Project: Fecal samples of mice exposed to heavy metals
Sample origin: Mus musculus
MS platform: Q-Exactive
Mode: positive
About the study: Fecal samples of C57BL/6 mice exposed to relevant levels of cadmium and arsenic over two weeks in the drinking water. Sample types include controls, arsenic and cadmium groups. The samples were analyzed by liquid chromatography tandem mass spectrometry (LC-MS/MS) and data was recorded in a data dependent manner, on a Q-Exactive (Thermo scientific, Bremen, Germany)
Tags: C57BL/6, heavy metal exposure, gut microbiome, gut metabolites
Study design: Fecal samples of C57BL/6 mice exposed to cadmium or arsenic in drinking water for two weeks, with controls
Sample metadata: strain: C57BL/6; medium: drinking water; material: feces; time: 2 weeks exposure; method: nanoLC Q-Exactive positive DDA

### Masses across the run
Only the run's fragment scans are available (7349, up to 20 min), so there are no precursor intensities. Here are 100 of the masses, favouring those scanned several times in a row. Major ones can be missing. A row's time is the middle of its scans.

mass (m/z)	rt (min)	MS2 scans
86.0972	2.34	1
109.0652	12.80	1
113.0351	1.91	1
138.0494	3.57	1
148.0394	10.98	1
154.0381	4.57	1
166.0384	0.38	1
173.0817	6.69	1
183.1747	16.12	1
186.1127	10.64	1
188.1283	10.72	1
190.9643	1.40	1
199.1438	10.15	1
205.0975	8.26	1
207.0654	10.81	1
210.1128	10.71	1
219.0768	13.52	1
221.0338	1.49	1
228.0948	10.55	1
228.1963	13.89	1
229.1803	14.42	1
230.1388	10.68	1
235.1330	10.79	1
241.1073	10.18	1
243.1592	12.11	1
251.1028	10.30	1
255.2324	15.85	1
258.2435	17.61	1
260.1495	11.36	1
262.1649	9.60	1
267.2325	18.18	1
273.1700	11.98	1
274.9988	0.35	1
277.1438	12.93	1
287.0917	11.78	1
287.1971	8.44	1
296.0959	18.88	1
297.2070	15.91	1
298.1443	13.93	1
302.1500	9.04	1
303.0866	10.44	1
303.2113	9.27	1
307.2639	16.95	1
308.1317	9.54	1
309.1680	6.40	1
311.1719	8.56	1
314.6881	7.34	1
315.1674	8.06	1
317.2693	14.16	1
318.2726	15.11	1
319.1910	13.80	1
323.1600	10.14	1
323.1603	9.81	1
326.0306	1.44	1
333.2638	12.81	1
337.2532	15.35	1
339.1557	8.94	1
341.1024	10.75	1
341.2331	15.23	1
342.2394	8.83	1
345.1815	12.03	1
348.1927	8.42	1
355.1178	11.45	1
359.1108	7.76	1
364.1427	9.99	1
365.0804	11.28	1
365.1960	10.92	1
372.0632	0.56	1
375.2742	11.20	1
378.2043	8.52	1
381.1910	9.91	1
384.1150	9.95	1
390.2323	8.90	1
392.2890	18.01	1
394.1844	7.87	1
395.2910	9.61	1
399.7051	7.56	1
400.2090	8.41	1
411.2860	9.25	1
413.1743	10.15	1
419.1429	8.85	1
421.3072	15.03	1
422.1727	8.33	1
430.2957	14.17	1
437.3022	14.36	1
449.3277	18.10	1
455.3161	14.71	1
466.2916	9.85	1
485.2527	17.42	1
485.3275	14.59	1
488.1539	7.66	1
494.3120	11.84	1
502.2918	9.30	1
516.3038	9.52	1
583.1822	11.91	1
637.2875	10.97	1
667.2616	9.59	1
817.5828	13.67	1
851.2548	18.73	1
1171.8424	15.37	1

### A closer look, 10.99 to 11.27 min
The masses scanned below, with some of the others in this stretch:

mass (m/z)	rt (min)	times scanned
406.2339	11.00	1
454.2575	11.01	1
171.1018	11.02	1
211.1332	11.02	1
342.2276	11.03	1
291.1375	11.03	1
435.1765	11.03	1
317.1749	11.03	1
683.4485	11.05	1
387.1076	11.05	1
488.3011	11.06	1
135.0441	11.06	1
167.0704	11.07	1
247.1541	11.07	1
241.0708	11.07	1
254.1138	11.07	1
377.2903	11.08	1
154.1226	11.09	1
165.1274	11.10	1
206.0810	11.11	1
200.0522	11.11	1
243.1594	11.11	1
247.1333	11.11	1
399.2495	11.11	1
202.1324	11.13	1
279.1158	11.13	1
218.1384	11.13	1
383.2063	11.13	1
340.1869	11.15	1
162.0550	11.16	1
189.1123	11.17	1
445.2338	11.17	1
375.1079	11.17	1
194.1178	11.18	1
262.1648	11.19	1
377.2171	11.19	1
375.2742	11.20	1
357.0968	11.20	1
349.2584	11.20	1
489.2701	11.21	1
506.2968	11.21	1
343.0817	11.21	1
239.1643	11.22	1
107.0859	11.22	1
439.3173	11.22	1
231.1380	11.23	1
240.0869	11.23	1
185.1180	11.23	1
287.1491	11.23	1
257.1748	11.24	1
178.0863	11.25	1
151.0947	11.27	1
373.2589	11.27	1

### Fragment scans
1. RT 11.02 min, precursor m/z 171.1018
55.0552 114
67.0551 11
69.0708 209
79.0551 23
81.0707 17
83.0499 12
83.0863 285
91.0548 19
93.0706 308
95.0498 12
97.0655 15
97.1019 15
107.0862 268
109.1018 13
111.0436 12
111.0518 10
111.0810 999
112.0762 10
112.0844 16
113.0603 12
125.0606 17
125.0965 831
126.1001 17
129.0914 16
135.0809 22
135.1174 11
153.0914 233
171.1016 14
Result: Ion formula C9H15O3+; adduct and structure open.
Assigned peaks:
55.0552 C4H7+
69.0708 C5H9+
83.0863 C6H11+
93.0706 C7H9+
107.0862 C8H11+
111.0810 C7H11O+
125.0965 C8H13O+
153.0914 C9H13O2+
171.1016 C9H15O3+ (precursor)

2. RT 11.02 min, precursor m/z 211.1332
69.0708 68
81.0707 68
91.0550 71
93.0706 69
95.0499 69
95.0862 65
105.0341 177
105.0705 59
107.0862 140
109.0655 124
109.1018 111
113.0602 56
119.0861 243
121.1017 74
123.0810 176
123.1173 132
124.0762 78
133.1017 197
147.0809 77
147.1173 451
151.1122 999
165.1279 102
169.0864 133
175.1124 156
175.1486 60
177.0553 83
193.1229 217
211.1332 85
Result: Ion formula C12H19O3+; adduct and structure open. Possibly formed in the source.
Assigned peaks:
69.0708 C5H9+
81.0707 C6H9+
91.0550 C7H7+
93.0706 C7H9+
95.0499 C6H7O+
95.0862 C7H11+
105.0341 C7H5O+
105.0705 C8H9+
107.0862 C8H11+
109.0655 C7H9O+
109.1018 C8H13+
113.0602 C6H9O2+
119.0861 C9H11+
121.1017 C9H13+
123.0810 C8H11O+
123.1173 C9H15+
133.1017 C10H13+
147.0809 C10H11O+
147.1173 C11H15+
151.1122 C10H15O+
165.1279 C11H17O+
169.0864 C9H13O3+
175.1124 C12H15O+
193.1229 C12H17O2+
211.1332 C12H19O3+ (precursor)

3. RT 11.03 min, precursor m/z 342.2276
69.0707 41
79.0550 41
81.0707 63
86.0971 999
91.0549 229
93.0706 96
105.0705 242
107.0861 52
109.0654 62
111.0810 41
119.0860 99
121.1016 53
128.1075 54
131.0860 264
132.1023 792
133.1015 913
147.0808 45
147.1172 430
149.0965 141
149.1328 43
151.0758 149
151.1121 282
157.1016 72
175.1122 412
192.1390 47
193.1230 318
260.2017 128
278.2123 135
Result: Likely formula C18H31NO5 ([M+H]+, ion C18H32NO5+). Class: Carboxylic acids and derivatives.
Assigned peaks:
69.0707 C5H9+
79.0550 C6H7+
81.0707 C6H9+
86.0971 C5H12N+
91.0549 C7H7+
93.0706 C7H9+
105.0705 C8H9+
107.0861 C8H11+
109.0654 C7H9O+
111.0810 C7H11O+
119.0860 C9H11+
121.1016 C9H13+
128.1075 C7H14NO+
131.0860 C10H11+
132.1023 C6H14NO2+
133.1015 C10H13+
147.0808 C10H11O+
147.1172 C11H15+
149.0965 C10H13O+
149.1328 C11H17+
151.0758 C9H11O2+
151.1121 C10H15O+
157.1016 C12H13+
175.1122 C12H15O+
192.1390 C12H18NO+
193.1230 C12H17O2+
260.2017 C17H26NO+
278.2123 C17H28NO2+

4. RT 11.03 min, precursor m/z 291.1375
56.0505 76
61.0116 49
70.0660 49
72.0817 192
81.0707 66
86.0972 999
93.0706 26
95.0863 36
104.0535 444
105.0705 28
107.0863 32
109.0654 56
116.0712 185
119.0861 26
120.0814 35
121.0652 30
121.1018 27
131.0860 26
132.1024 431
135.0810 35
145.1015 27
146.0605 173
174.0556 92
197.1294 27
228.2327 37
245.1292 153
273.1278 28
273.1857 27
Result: Likely formula C12H22N2O4S ([M+H]+, ion C12H23N2O4S+). Class: Carboxylic acids and derivatives.
Assigned peaks:
56.0505 C3H6N+
61.0116 C2H5S+
70.0660 C4H8N+
72.0817 C4H10N+
81.0707 C6H9+
86.0972 C5H12N+
104.0535 C4H10NS+
109.0654 C7H9O+
116.0712 C5H10NO2+
132.1024 C6H14NO2+
146.0605 C9H8NO+

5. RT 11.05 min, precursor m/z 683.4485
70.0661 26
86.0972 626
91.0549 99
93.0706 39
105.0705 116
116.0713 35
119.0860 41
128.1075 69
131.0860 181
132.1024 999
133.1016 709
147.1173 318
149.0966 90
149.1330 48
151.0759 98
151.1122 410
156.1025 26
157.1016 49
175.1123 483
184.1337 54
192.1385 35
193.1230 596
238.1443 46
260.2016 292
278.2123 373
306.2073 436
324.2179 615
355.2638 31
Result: Elutes with scan 3, and the two masses fit one molecule, C18H31NO5, as [M+H]+ there and [2M+H]+ here. That would make the ion C36H63N2O10+.
Assigned peaks:
86.0972 C5H12N+
91.0549 C7H7+
105.0705 C8H9+
119.0860 C9H11+
128.1075 C7H14NO+
131.0860 C10H11+
132.1024 C6H14NO2+
133.1016 C10H13+
147.1173 C11H15+
149.0966 C10H13O+
149.1330 C11H17+
151.0759 C9H11O2+
151.1122 C10H15O+
157.1016 C12H13+
175.1123 C12H15O+
184.1337 C10H18NO2+
193.1230 C12H17O2+
238.1443 C13H20NO3+
260.2016 C17H26NO+
278.2123 C17H28NO2+
306.2073 C18H28NO3+
324.2179 C18H30NO4+

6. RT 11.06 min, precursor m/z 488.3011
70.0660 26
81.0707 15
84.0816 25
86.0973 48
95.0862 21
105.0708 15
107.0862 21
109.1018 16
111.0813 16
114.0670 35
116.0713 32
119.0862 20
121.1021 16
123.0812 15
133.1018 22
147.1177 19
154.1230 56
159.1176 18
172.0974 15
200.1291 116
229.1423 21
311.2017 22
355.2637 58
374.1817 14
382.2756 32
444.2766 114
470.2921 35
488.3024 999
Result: Ion formula probably C28H42NO6+.
Assigned peaks:
70.0660 C4H8N+
81.0707 C6H9+
84.0816 C5H10N+
86.0973 C5H12N+
95.0862 C7H11+
105.0708 C8H9+
107.0862 C8H11+
109.1018 C8H13+
111.0813 C7H11O+
116.0713 C5H10NO2+
119.0862 C9H11+
121.1021 C9H13+
123.0812 C8H11O+
133.1018 C10H13+
147.1177 C11H15+
154.1230 C9H16NO+
159.1176 C12H15+
172.0974 C8H14NO3+
200.1291 C10H18NO3+
311.2017 C21H27O2+
355.2637 C24H35O2+
382.2756 C25H36NO2+
444.2766 C26H38NO5+
470.2921 C28H40NO5+
488.3024 C28H42NO6+ (precursor)

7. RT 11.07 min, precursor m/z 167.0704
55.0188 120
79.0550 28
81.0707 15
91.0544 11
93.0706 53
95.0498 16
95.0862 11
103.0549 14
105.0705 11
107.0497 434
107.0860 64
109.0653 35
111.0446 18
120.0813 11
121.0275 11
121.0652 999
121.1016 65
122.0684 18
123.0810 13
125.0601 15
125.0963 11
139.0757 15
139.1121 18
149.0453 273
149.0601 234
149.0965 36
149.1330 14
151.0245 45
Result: Ion formula C9H11O3+; adduct and structure open.
Assigned peaks:
55.0188 C3H3O+
93.0706 C7H9+
107.0497 C7H7O+
121.0652 C8H9O+
149.0601 C9H9O2+

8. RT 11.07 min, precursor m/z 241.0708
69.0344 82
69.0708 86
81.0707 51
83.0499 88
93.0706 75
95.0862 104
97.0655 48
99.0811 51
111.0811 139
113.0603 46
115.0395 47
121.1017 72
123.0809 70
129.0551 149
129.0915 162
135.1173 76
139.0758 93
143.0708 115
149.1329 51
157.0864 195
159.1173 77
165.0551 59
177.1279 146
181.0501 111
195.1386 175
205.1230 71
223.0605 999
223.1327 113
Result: Likely formula C11H12O6 ([M+H]+, ion C11H13O6+).
Assigned peaks:
69.0344 C4H5O+
69.0708 C5H9+
81.0707 C6H9+
83.0499 C5H7O+
93.0706 C7H9+
95.0862 C7H11+
97.0655 C6H9O+
111.0811 C7H11O+
113.0603 C6H9O2+
115.0395 C5H7O3+
123.0809 C8H11O+
129.0551 C6H9O3+
139.0758 C8H11O2+
143.0708 C7H11O3+
157.0864 C8H13O3+
165.0551 C9H9O3+
181.0501 C9H9O4+
223.0605 C11H11O5+

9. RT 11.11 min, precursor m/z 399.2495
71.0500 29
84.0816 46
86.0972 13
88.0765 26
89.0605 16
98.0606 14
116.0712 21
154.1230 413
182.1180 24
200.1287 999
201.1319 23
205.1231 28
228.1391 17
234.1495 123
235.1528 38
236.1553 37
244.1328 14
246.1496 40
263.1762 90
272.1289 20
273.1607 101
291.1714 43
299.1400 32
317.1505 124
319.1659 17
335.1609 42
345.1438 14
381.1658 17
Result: Ion formula C20H35N2O6+; adduct and structure open.
Assigned peaks:
84.0816 C5H10N+
154.1230 C9H16NO+
200.1287 C10H18NO3+
234.1495 C14H20NO2+
263.1762 C15H23N2O2+

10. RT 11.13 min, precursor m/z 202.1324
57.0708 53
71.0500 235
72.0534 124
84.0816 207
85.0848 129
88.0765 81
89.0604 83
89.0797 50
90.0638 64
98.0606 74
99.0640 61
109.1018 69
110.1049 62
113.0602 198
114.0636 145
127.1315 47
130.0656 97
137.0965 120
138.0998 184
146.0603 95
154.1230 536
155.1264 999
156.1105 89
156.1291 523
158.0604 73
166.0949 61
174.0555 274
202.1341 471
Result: By mass alone: 130.0656 C9H8N+, 109.1018 C8H13+, 84.0816 C5H10N+, 57.0708 C4H9+. No formula scored well. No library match.

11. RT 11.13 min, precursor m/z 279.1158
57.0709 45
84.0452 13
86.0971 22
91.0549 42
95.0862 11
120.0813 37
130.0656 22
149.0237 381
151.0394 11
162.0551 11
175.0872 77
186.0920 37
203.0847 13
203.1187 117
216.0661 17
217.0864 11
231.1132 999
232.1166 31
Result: Likely formula C14H18N2O2S ([M+H]+, ion C14H19N2O2S+).
Structure candidates for C14H18N2O2S [M+H]+, most likely first:
3-benzyl-6-(2-methylsulfanylethyl)piperazine-2,5-dione, CSCCC1NC(=O)C(Cc2ccccc2)NC1=O (in silico) (0.20)
not listed (0.80)
Assigned peaks:
57.0709 C4H9+
91.0549 C7H7+
175.0872 C10H11N2O+
203.1187 C12H15N2O+
231.1132 C13H15N2O2+

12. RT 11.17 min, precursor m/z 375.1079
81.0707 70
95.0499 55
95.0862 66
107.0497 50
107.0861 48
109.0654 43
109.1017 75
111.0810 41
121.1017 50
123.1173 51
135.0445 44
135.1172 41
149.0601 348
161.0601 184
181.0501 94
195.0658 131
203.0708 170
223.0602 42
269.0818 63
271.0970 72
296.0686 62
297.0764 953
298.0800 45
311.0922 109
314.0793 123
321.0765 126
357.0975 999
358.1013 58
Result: Likely formula C19H18O8 ([M+H]+, ion C19H19O8+).
Assigned peaks:
81.0707 C6H9+
95.0499 C6H7O+
95.0862 C7H11+
107.0497 C7H7O+
107.0861 C8H11+
109.0654 C7H9O+
109.1017 C8H13+
111.0810 C7H11O+
121.1017 C9H13+
135.0445 C8H7O2+
149.0601 C9H9O2+
161.0601 C10H9O2+
181.0501 C9H9O4+
195.0658 C10H11O4+
203.0708 C12H11O3+
223.0602 C11H11O5+
269.0818 C16H13O4+
271.0970 C16H15O4+
297.0764 C17H13O5+
311.0922 C18H15O5+
314.0793 C17H14O6+•
321.0765 C19H13O5+
357.0975 C19H17O7+

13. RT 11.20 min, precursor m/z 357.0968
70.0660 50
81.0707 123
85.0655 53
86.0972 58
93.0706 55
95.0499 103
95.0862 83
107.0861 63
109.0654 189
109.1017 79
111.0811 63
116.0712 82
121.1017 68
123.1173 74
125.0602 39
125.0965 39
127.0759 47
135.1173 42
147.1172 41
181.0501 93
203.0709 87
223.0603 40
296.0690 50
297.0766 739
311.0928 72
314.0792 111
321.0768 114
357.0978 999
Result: Elutes with scan 12, and the two masses fit one molecule, C19H18O8, as [M+H]+ there and [M+H-H2O]+ here. The ion is then C19H17O7+.
Assigned peaks:
81.0707 C6H9+
85.0655 C5H9O+
93.0706 C7H9+
95.0499 C6H7O+
95.0862 C7H11+
107.0861 C8H11+
109.0654 C7H9O+
111.0811 C7H11O+
125.0602 C7H9O2+
127.0759 C7H11O2+
181.0501 C9H9O4+
203.0709 C12H11O3+
223.0603 C11H11O5+
297.0766 C17H13O5+
311.0928 C18H15O5+
314.0792 C17H14O6+•
321.0768 C19H13O5+
357.0978 C19H17O7+ (precursor)

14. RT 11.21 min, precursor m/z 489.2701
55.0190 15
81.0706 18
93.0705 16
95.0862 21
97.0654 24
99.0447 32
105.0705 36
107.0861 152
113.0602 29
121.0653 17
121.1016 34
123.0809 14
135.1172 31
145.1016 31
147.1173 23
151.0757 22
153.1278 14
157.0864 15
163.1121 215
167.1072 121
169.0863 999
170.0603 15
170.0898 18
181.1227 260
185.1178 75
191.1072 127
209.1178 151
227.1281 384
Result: Ion formula C24H41O10+; adduct and structure open.
Assigned peaks:
107.0861 C8H11+
163.1121 C11H15O+
167.1072 C10H15O2+
169.0863 C9H13O3+
181.1227 C11H17O2+
185.1178 C10H17O3+
191.1072 C12H15O2+
209.1178 C12H17O3+
227.1281 C12H19O4+

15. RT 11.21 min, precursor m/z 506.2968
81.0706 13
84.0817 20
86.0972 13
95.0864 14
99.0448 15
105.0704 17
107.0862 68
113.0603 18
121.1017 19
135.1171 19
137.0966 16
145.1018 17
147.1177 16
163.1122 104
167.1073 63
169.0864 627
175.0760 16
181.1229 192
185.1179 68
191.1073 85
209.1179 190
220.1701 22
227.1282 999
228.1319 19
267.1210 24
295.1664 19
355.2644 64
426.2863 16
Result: Ion formula probably C24H44NO10+.
Assigned peaks:
107.0862 C8H11+
163.1122 C11H15O+
167.1073 C10H15O2+
169.0864 C9H13O3+
181.1229 C11H17O2+
185.1179 C10H17O3+
191.1073 C12H15O2+
209.1179 C12H17O3+
227.1282 C12H19O4+

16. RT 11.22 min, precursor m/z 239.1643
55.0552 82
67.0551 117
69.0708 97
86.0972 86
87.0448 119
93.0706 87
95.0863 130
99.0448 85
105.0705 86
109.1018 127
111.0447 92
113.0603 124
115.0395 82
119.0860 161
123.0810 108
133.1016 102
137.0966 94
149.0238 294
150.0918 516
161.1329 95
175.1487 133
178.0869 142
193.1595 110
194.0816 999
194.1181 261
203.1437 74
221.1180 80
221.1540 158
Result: Ion formula C14H23O3+; adduct and structure open. This scan alone may not settle the call. Some main peaks are unassigned, so the spectrum may be mixed.

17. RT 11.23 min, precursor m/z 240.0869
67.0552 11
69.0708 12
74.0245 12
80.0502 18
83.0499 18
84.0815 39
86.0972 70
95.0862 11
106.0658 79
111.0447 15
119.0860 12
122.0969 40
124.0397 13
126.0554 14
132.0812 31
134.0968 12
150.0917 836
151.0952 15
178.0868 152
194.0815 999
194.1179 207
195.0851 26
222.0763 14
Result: Likely formula C11H13NO5 ([M+H]+, ion C11H14NO5+).
Assigned peaks:
106.0658 C7H8N+
150.0917 C9H12NO+
178.0868 C10H12NO2+
194.0815 C10H12NO3+

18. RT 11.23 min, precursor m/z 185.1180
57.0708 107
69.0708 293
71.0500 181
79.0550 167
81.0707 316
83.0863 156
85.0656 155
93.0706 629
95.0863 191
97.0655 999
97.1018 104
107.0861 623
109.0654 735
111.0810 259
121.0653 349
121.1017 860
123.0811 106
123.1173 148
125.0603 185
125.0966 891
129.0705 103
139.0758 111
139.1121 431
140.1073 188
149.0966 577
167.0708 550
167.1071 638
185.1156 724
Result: Mass differences fit H2O to 167.1071, 2 H2O to 149.0966, C2H4O2 to 125.0966, CH2O2 + H2O to 121.1017. By mass alone: 123.1173 C9H15+, 123.0811 C8H11O+, 121.1017 C9H13+, 111.0810 C7H11O+, 109.0654 C7H9O+, 107.0861 C8H11+, 97.1018 C7H13+, 97.0655 C6H9O+, 95.0863 C7H11+, 93.0706 C7H9+, 85.0656 C5H9O+, 83.0863 C6H11+, 81.0707 C6H9+, 79.0550 C6H7+, 71.0500 C4H7O+, 69.0708 C5H9+, 57.0708 C4H9+. No formula scored well. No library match.

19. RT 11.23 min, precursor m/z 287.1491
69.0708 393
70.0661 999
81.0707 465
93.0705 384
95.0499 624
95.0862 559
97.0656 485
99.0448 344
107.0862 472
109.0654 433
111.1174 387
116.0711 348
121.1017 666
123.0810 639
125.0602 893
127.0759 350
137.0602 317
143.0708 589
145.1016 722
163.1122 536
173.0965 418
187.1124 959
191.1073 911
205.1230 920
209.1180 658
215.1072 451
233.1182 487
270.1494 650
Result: Mass differences fit 3 H2O to 233.1182, C6H8O6 to 111.1174, C6H12O6 to 107.0862. By mass alone: 121.1017 C9H13+, 116.0711 C5H10NO2+, 111.1174 C8H15+, 109.0654 C7H9O+, 107.0862 C8H11+, 99.0448 C5H7O2+, 97.0656 C6H9O+, 95.0862 C7H11+, 95.0499 C6H7O+, 93.0705 C7H9+, 81.0707 C6H9+, 70.0661 C4H8N+, 69.0708 C5H9+. No formula scored well. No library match.

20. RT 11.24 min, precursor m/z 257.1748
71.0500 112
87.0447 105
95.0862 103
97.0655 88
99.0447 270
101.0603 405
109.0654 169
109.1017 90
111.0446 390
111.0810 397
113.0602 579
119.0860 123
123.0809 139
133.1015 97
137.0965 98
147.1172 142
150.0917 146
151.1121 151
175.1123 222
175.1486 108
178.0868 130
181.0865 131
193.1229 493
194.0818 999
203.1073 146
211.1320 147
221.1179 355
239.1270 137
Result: Ion formula C14H25O4+; adduct and structure open. This ion alone may not settle the call.
Assigned peaks:
71.0500 C4H7O+
87.0447 C4H7O2+
95.0862 C7H11+
97.0655 C6H9O+
99.0447 C5H7O2+
101.0603 C5H9O2+
109.0654 C7H9O+
109.1017 C8H13+
111.0446 C6H7O2+
111.0810 C7H11O+
113.0602 C6H9O2+
119.0860 C9H11+
123.0809 C8H11O+
133.1015 C10H13+
137.0965 C9H13O+
147.1172 C11H15+
151.1121 C10H15O+
175.1123 C12H15O+
175.1486 C13H19+
193.1229 C12H17O2+

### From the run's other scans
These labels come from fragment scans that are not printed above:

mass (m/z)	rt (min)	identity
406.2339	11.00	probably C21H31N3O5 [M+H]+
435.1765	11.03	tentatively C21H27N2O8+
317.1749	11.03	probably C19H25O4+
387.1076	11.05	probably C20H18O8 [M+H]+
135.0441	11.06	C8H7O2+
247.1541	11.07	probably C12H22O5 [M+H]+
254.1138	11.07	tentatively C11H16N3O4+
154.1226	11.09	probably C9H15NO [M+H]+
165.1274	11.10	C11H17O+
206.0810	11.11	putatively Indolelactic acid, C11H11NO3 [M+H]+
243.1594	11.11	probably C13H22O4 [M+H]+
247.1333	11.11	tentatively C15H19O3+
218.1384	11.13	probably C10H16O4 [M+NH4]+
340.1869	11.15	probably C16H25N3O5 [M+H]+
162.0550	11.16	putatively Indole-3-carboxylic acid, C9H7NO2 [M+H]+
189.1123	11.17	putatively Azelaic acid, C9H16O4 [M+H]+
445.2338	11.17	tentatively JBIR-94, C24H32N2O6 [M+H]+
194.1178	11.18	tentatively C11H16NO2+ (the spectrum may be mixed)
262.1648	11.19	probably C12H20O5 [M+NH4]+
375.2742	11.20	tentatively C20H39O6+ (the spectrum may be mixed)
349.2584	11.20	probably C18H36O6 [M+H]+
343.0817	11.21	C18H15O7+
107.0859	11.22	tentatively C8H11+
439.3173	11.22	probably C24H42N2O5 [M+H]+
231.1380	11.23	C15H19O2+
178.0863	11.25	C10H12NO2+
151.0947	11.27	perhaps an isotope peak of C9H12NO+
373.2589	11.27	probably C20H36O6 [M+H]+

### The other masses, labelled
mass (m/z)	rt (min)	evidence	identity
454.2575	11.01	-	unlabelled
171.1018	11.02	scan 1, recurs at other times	C9H15O3+ (perhaps background, or a peak's tail)
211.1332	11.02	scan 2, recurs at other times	C12H19O3+ (perhaps background, or a peak's tail)
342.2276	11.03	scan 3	probably C18H31NO5 [M+H]+
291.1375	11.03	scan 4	probably C12H22N2O4S [M+H]+
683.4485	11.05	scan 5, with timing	probably [2M+H]+ of the molecule that gives 342.2276 (C18H31NO5)
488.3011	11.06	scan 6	tentatively C28H42NO6+
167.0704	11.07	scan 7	C9H11O3+
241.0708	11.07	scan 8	probably C11H12O6 [M+H]+
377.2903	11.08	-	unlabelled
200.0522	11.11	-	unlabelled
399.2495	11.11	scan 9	C20H35N2O6+
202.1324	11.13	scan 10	unlabelled
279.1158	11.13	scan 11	probably C14H18N2O2S [M+H]+
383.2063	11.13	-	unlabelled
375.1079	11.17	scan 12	probably C19H18O8 [M+H]+
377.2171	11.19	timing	probably [2M+H]+ of the molecule that gives 189.1123 (putatively Azelaic acid)
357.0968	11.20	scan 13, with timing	probably [M+H-H2O]+ of the molecule that gives 375.1079 (C19H18O8)
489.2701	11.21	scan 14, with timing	probably [2M+H]+ of the molecule that gives 262.1648 (C12H20O5)
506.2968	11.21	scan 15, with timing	probably [2M+NH4]+ of the molecule that gives 262.1648 (C12H20O5)
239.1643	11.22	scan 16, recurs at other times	probably C14H23O3+ (the spectrum may be mixed) (perhaps background, or a peak's tail)
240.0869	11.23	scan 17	probably C11H13NO5 [M+H]+
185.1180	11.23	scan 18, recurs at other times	unlabelled (perhaps background, or a peak's tail)
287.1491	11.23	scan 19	unlabelled
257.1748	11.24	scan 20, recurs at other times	probably C14H25O4+ (perhaps background, or a peak's tail)

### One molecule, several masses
- At 11.03 min, 2 masses probably come from one molecule, C18H31NO5: 342.2276 [M+H]+ and 683.4485 [2M+H]+.
- At 11.17 min, 2 masses probably come from one molecule, putatively Azelaic acid (C9H16O4): 189.1123 [M+H]+ and 377.2171 [2M+H]+.
- At 11.17 min, 2 masses probably come from one molecule, C19H18O8: 375.1079 [M+H]+ and 357.0968 [M+H-H2O]+.
- At 11.19 min, 3 masses probably come from one molecule, C12H20O5: 262.1648 [M+NH4]+, 489.2701 [2M+H]+ and 506.2968 [2M+NH4]+.